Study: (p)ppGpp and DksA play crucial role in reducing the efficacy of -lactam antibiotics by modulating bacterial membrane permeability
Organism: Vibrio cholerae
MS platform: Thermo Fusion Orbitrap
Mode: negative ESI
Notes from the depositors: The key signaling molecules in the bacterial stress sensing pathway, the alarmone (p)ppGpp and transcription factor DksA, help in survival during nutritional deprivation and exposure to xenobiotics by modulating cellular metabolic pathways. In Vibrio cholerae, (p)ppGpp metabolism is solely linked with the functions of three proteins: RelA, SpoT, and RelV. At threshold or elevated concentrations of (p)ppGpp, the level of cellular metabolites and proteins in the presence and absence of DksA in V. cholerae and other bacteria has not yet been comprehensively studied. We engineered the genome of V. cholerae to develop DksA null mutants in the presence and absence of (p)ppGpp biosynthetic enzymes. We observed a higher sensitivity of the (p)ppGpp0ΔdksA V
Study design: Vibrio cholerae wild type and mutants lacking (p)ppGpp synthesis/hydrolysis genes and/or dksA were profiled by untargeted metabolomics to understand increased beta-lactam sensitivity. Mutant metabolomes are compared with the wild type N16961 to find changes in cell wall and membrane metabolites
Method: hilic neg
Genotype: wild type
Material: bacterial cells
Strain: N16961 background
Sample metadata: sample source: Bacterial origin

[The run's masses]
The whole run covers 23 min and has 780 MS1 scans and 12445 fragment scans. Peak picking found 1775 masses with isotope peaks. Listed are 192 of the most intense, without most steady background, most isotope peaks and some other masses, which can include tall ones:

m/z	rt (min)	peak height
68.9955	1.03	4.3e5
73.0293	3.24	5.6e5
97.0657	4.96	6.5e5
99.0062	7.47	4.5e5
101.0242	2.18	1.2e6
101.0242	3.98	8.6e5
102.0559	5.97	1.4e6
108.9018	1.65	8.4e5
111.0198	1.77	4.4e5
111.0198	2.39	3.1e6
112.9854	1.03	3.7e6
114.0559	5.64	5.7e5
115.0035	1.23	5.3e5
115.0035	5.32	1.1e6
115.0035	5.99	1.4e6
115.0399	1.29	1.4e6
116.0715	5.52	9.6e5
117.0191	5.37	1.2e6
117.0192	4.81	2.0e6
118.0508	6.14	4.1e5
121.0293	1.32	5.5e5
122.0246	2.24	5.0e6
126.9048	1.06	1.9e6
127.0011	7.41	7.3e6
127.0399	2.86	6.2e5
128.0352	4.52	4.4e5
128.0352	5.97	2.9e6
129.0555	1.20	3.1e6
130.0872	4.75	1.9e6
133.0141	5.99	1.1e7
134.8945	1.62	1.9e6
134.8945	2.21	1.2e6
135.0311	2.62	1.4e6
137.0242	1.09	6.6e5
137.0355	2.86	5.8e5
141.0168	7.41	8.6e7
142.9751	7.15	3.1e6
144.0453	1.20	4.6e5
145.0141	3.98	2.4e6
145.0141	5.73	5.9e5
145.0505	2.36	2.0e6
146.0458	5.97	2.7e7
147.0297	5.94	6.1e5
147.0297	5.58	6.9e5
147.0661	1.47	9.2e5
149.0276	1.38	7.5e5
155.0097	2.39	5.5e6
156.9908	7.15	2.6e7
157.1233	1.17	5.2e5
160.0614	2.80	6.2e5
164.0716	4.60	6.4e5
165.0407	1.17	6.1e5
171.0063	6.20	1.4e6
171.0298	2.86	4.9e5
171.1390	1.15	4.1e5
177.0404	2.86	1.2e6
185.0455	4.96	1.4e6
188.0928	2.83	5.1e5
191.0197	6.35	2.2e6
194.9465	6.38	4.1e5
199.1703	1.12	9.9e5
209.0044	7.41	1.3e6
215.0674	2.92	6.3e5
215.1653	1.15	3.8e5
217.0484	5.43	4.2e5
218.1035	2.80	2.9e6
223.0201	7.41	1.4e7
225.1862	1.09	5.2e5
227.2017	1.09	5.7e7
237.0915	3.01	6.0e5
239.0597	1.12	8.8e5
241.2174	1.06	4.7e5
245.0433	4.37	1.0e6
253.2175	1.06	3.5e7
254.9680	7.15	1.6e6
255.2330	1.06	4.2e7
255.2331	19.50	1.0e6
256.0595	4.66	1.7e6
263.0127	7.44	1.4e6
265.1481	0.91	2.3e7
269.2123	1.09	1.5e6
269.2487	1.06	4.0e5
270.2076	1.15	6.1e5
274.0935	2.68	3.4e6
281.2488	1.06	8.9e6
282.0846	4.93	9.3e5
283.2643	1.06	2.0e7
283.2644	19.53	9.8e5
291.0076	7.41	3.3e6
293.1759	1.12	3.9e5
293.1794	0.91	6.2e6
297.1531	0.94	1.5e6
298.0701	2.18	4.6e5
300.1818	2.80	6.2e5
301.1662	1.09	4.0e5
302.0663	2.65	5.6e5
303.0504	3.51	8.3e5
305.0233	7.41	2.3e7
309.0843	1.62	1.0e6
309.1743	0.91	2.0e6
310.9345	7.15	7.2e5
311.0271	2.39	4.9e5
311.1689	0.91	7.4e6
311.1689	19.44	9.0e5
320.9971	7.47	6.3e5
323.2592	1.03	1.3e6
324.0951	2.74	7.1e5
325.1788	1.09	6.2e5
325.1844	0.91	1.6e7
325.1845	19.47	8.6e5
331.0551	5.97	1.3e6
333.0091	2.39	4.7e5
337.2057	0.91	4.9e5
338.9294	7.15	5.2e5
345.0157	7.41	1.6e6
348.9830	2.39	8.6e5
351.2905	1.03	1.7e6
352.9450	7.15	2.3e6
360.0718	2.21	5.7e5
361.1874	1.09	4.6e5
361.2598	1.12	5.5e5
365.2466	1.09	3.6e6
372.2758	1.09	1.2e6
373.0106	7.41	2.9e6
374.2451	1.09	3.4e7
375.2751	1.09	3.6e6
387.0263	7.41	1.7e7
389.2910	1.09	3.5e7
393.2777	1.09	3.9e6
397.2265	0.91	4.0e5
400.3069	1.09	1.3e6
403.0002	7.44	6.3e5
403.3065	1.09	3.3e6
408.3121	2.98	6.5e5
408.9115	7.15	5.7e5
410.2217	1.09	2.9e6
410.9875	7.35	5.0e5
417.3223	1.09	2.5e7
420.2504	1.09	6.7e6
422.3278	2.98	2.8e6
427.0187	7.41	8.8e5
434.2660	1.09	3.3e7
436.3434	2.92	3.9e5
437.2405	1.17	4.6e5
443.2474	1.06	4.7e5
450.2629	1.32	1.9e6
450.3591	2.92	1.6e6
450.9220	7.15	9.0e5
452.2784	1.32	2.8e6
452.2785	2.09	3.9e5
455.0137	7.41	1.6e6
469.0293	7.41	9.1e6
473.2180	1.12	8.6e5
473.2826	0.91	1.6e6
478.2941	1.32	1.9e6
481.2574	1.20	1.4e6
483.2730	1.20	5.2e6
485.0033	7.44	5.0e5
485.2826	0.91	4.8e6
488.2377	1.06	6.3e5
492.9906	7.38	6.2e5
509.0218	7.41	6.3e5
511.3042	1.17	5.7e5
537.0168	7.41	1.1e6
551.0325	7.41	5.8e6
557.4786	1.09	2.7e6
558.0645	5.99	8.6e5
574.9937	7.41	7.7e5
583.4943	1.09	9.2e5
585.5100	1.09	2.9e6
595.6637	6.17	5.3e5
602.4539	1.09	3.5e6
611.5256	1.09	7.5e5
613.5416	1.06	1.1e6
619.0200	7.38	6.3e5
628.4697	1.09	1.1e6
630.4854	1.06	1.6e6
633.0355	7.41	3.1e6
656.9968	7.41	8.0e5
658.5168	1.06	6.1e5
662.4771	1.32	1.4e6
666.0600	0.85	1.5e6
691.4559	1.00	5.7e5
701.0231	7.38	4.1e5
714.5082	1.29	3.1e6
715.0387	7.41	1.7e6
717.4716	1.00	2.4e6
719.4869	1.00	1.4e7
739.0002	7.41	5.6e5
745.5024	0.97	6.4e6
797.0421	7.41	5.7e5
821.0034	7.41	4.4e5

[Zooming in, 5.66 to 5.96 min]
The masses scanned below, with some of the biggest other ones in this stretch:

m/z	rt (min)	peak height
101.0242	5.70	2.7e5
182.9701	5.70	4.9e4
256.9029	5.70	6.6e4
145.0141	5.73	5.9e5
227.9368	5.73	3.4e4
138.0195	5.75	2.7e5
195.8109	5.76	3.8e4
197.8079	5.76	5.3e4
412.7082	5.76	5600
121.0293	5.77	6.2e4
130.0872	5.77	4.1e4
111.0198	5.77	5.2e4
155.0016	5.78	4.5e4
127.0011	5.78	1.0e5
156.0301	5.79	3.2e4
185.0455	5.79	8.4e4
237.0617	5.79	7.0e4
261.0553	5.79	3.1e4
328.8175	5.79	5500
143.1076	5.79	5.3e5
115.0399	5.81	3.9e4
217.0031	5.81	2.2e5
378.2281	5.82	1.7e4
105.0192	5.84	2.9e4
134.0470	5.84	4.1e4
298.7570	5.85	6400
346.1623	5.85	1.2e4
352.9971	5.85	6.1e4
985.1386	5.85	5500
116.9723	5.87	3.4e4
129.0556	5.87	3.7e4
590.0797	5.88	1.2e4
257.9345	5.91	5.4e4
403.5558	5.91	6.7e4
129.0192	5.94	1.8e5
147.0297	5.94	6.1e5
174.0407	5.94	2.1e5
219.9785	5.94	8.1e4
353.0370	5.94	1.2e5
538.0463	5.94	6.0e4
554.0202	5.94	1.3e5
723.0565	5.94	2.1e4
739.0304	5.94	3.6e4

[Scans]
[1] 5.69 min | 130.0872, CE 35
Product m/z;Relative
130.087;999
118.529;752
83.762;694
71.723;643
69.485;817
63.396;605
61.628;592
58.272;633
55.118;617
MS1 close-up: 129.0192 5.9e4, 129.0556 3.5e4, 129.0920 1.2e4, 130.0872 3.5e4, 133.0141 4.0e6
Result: Tentative composition C6H12NO2-. This scan alone may not settle the call. Much of the strong signal is not assigned to this ion.

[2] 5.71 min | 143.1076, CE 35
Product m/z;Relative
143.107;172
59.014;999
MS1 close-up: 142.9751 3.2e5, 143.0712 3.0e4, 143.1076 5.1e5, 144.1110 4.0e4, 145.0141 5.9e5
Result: Likely formula C8H16O2 ([M-H]-, ion C8H15O2-). This scan alone may not settle the call. Estimated probability 0.77.
Fragment ions: 59.014 = C2H3O2- (loss of C6H12); 143.107 = C8H15O2- precursor
Ranked candidates for C8H16O2 [M-H]-: Hexyl acetate, CCCCCCOC(C)=O (22%); none of these (78%)

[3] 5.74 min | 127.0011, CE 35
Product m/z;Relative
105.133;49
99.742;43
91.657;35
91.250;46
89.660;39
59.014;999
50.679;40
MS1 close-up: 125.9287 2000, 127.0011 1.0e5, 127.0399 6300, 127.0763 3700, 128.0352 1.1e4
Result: Likely formula C3H6O4 ([M+Na-2H]-, ion C3H4NaO4-). This ion alone may not settle the call. Estimated probability 0.75.
Fragment ions: 59.014 = C2H3O2- (loss of CHNaO2)

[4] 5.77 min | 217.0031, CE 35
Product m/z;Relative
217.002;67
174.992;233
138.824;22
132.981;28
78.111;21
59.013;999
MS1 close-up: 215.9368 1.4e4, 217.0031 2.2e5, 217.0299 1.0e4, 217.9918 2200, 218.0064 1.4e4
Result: Candidate ion formulas, none certain: C4H11O6P2- 0.14. Mass differences fit C2H2O to 174.992.

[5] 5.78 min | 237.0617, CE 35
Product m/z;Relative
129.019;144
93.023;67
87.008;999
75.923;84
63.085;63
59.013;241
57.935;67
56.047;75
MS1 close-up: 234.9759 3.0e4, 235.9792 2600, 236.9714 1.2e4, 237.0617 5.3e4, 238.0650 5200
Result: Composition C8H13O8-; not identified further. Estimated probability 0.99.
Fragment ions: 59.013 = C2H3O2-; 87.008 = C3H3O3-; 129.019 = C5H5O4-
Ranked candidates for C8H14O8 [M-H]-: 3-Deoxy-manno-oct-2-ulosonic acid, O=C(O)C1(O)CC(O)C(O)C(C(O)CO)O1 (31%); O=C(O)C(=O)CC(O)C(O)C(O)C(O)CO (25%); none of these (44%)

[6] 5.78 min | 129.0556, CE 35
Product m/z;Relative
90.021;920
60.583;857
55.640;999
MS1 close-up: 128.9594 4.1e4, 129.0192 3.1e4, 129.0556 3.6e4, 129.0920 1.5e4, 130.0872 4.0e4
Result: Composition C6H9O3-; not identified further. This scan alone may not settle the call. Much of the strong signal is not assigned to this ion. The spectrum may be mixed.

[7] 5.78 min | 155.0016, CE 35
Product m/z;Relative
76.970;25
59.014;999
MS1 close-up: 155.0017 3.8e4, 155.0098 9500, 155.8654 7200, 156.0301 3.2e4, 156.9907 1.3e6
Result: Tentative composition C3H7O5S-. This spectrum alone may not be enough to confirm it. Estimated probability 0.79.
Fragment ions: 59.014 = C2H3O2- (loss of CH4O3S)
Ranked candidates for C3H8O5S [M-H]-: LLQ, O=S(=O)(O)CC(O)CO (45%); 2,2-dihydroxypropane-1-sulfonic acid, CC(O)(O)CS(=O)(=O)O (3%); none of these (52%)

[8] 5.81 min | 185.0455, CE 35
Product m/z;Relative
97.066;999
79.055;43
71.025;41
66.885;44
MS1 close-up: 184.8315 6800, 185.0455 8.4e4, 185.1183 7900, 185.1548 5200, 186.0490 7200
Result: Likely formula C8H10O5 ([M-H]-, ion C8H9O5-). Estimated probability 0.87.
Fragment ions: 79.055 = C6H7-; 97.066 = C6H9O- (loss of C2O4)

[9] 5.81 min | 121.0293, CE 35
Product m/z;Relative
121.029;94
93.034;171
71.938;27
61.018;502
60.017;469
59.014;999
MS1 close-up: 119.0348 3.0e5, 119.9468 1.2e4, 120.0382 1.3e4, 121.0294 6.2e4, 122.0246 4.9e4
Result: Likely formula C7H6O2 ([M-H]-, ion C7H5O2-).

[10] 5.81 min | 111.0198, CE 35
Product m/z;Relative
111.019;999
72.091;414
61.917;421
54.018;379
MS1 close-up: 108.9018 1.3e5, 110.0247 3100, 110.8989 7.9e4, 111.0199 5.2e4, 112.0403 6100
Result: Tentative composition C4H3N2O2-. This scan alone may not settle the call. Much of the strong signal is not assigned to this ion. The spectrum may be mixed.

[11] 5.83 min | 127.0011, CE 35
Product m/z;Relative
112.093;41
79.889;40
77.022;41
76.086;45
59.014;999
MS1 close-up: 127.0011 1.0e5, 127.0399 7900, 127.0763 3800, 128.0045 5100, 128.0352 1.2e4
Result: [M+Na-2H]- of C3H6O4; best candidate, uncertain: Glyceric acid, O=C(O)C(O)CO. This ion alone may not settle the call. Estimated probability 0.68.
Fragment ions: 59.014 = C2H3O2- (loss of CHNaO2)

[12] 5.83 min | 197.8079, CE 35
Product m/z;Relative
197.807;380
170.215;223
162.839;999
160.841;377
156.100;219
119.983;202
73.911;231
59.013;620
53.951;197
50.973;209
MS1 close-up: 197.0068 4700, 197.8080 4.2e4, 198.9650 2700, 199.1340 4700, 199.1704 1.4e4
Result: Reads as inorganic or metal-containing ion. This scan alone may not settle the call. Estimated probability 0.78.

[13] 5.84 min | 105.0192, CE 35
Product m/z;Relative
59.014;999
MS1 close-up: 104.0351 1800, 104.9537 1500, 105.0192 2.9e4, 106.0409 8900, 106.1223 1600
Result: Composition C3H5O4-; not identified further. This scan alone may not settle the call. Estimated probability 0.98.
Fragment ions: 59.014 = C2H3O2- (loss of CH2O2)

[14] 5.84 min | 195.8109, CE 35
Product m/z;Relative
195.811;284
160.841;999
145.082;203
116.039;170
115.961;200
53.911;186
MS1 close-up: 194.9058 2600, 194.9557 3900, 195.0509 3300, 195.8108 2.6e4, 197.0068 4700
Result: Reads as inorganic or metal-containing ion. Estimated probability 0.65.

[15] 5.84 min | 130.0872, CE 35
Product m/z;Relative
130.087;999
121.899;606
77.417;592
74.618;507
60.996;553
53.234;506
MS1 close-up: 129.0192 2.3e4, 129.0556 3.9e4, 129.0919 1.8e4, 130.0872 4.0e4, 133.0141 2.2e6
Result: Tentative composition C6H12NO2-. This scan alone may not settle the call. Much of the strong signal is not assigned to this ion.

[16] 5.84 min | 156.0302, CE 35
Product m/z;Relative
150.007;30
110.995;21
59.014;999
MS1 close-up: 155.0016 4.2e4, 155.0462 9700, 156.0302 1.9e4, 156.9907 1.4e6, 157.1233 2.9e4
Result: Composition C6H6NO4-; not identified further. Estimated probability 0.94.
Fragment ions: 59.014 = C2H3O2- (loss of C4H3NO2)

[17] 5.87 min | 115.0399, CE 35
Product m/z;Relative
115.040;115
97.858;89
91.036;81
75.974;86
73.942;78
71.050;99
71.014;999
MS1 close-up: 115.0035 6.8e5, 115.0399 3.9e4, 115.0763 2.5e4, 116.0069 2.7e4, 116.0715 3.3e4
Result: Likely formula C5H8O3 ([M-H]-, ion C5H7O3-). Estimated probability 0.91.
Fragment ions: 71.014 = C3H3O2- (loss of C2H4O); 71.050 = C4H7O- (loss of CO2); 115.040 = C5H7O3- precursor
Ranked candidates for C5H8O3 [M-H]-: 3-hydroxycyclobutane-1-carboxylic acid, O=C(O)C1CC(O)C1 (13%); 2,3-dimethyloxirane-2-carboxylic acid, CC1OC1(C)C(=O)O (5%); 4-methyloxetane-2-carboxylic acid, CC1CC(C(=O)O)O1 (3%); none of these (79%)

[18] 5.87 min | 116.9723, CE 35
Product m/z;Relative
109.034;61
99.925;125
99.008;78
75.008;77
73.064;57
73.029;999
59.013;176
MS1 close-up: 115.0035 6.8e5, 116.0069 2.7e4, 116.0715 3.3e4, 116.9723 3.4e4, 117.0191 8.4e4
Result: No confident match or formula. The spectrum may be mixed.

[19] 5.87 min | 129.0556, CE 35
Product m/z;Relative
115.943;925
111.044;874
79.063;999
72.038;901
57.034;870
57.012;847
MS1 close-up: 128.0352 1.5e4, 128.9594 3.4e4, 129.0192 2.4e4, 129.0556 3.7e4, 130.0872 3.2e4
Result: Tentative composition C6H9O3-. Much of the strong signal is not assigned to this ion. The spectrum may be mixed.

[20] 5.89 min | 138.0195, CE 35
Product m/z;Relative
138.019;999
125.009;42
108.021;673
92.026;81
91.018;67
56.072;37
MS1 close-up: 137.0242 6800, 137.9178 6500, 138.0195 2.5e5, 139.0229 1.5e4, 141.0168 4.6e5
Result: Likely formula C6H5NO3 ([M-H]-, ion C6H4NO3-).

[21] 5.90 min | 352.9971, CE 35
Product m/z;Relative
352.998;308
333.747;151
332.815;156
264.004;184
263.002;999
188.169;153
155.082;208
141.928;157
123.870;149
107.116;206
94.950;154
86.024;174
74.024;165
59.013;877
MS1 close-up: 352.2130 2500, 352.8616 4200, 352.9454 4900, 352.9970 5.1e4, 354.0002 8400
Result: No confident match or formula.

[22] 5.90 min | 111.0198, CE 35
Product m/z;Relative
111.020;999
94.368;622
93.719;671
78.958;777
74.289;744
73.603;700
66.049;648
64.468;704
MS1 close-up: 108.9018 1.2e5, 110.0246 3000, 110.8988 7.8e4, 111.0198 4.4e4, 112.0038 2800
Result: Reads as inorganic or metal-containing ion. This scan alone may not settle the call. Estimated probability 0.78. The spectrum may be mixed.

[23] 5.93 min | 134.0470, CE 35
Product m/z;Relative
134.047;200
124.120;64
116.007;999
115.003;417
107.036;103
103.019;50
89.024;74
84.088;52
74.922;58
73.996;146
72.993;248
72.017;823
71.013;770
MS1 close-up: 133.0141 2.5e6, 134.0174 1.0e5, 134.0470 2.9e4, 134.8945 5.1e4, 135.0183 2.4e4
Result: Tentative composition C5H4N5-. This scan alone may not settle the call. Much of the strong signal is not assigned to this ion. The spectrum may be mixed.

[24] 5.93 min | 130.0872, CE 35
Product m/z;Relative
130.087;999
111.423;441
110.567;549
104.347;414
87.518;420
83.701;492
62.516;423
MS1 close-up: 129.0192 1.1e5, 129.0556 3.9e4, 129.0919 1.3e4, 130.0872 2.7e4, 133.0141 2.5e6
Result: Composition C6H12NO2-; not identified further. This scan alone may not settle the call. Much of the strong signal is not assigned to this ion.

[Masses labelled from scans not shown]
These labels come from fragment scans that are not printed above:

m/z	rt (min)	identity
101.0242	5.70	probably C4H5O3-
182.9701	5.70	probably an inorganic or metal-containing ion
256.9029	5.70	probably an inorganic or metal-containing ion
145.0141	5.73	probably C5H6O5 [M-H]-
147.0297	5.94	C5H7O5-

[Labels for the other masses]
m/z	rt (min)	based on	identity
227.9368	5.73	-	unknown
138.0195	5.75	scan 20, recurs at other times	probably C6H5NO3 [M-H]- (perhaps background, or a peak's tail)
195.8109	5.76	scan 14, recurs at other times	probably an inorganic or metal-containing ion (perhaps background, or a peak's tail)
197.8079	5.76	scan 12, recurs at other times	probably an inorganic or metal-containing ion (perhaps background, or a peak's tail)
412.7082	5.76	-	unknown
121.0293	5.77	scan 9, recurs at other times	probably C7H6O2 [M-H]- (perhaps background, or a peak's tail)
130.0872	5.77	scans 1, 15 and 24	tentatively C6H12NO2- (the spectrum may be mixed)
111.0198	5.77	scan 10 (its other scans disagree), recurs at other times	tentatively C4H3N2O2- (the spectrum may be mixed) (perhaps background, or a peak's tail)
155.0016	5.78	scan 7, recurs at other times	tentatively C3H7O5S- (perhaps background, or a peak's tail)
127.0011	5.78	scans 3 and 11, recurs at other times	tentatively Glyceric acid, C3H6O4 [M+Na-2H]- (perhaps background, or a peak's tail)
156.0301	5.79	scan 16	C6H6NO4-
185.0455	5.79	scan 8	probably C8H10O5 [M-H]-
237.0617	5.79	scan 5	C8H13O8-
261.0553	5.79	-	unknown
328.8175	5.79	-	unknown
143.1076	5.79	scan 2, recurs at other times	probably C8H16O2 [M-H]- (perhaps background, or a peak's tail)
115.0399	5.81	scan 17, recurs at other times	probably C5H8O3 [M-H]- (perhaps background, or a peak's tail)
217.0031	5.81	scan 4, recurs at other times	unknown (perhaps background, or a peak's tail)
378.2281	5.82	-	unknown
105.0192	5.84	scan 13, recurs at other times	probably C3H5O4- (perhaps background, or a peak's tail)
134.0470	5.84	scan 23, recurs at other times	tentatively C5H4N5- (the spectrum may be mixed) (perhaps background, or a peak's tail)
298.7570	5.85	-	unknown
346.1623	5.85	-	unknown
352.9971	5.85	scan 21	unknown
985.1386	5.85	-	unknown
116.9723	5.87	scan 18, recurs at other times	unknown (perhaps background, or a peak's tail)
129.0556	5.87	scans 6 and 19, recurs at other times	probably C6H9O3- (the spectrum may be mixed) (perhaps background, or a peak's tail)
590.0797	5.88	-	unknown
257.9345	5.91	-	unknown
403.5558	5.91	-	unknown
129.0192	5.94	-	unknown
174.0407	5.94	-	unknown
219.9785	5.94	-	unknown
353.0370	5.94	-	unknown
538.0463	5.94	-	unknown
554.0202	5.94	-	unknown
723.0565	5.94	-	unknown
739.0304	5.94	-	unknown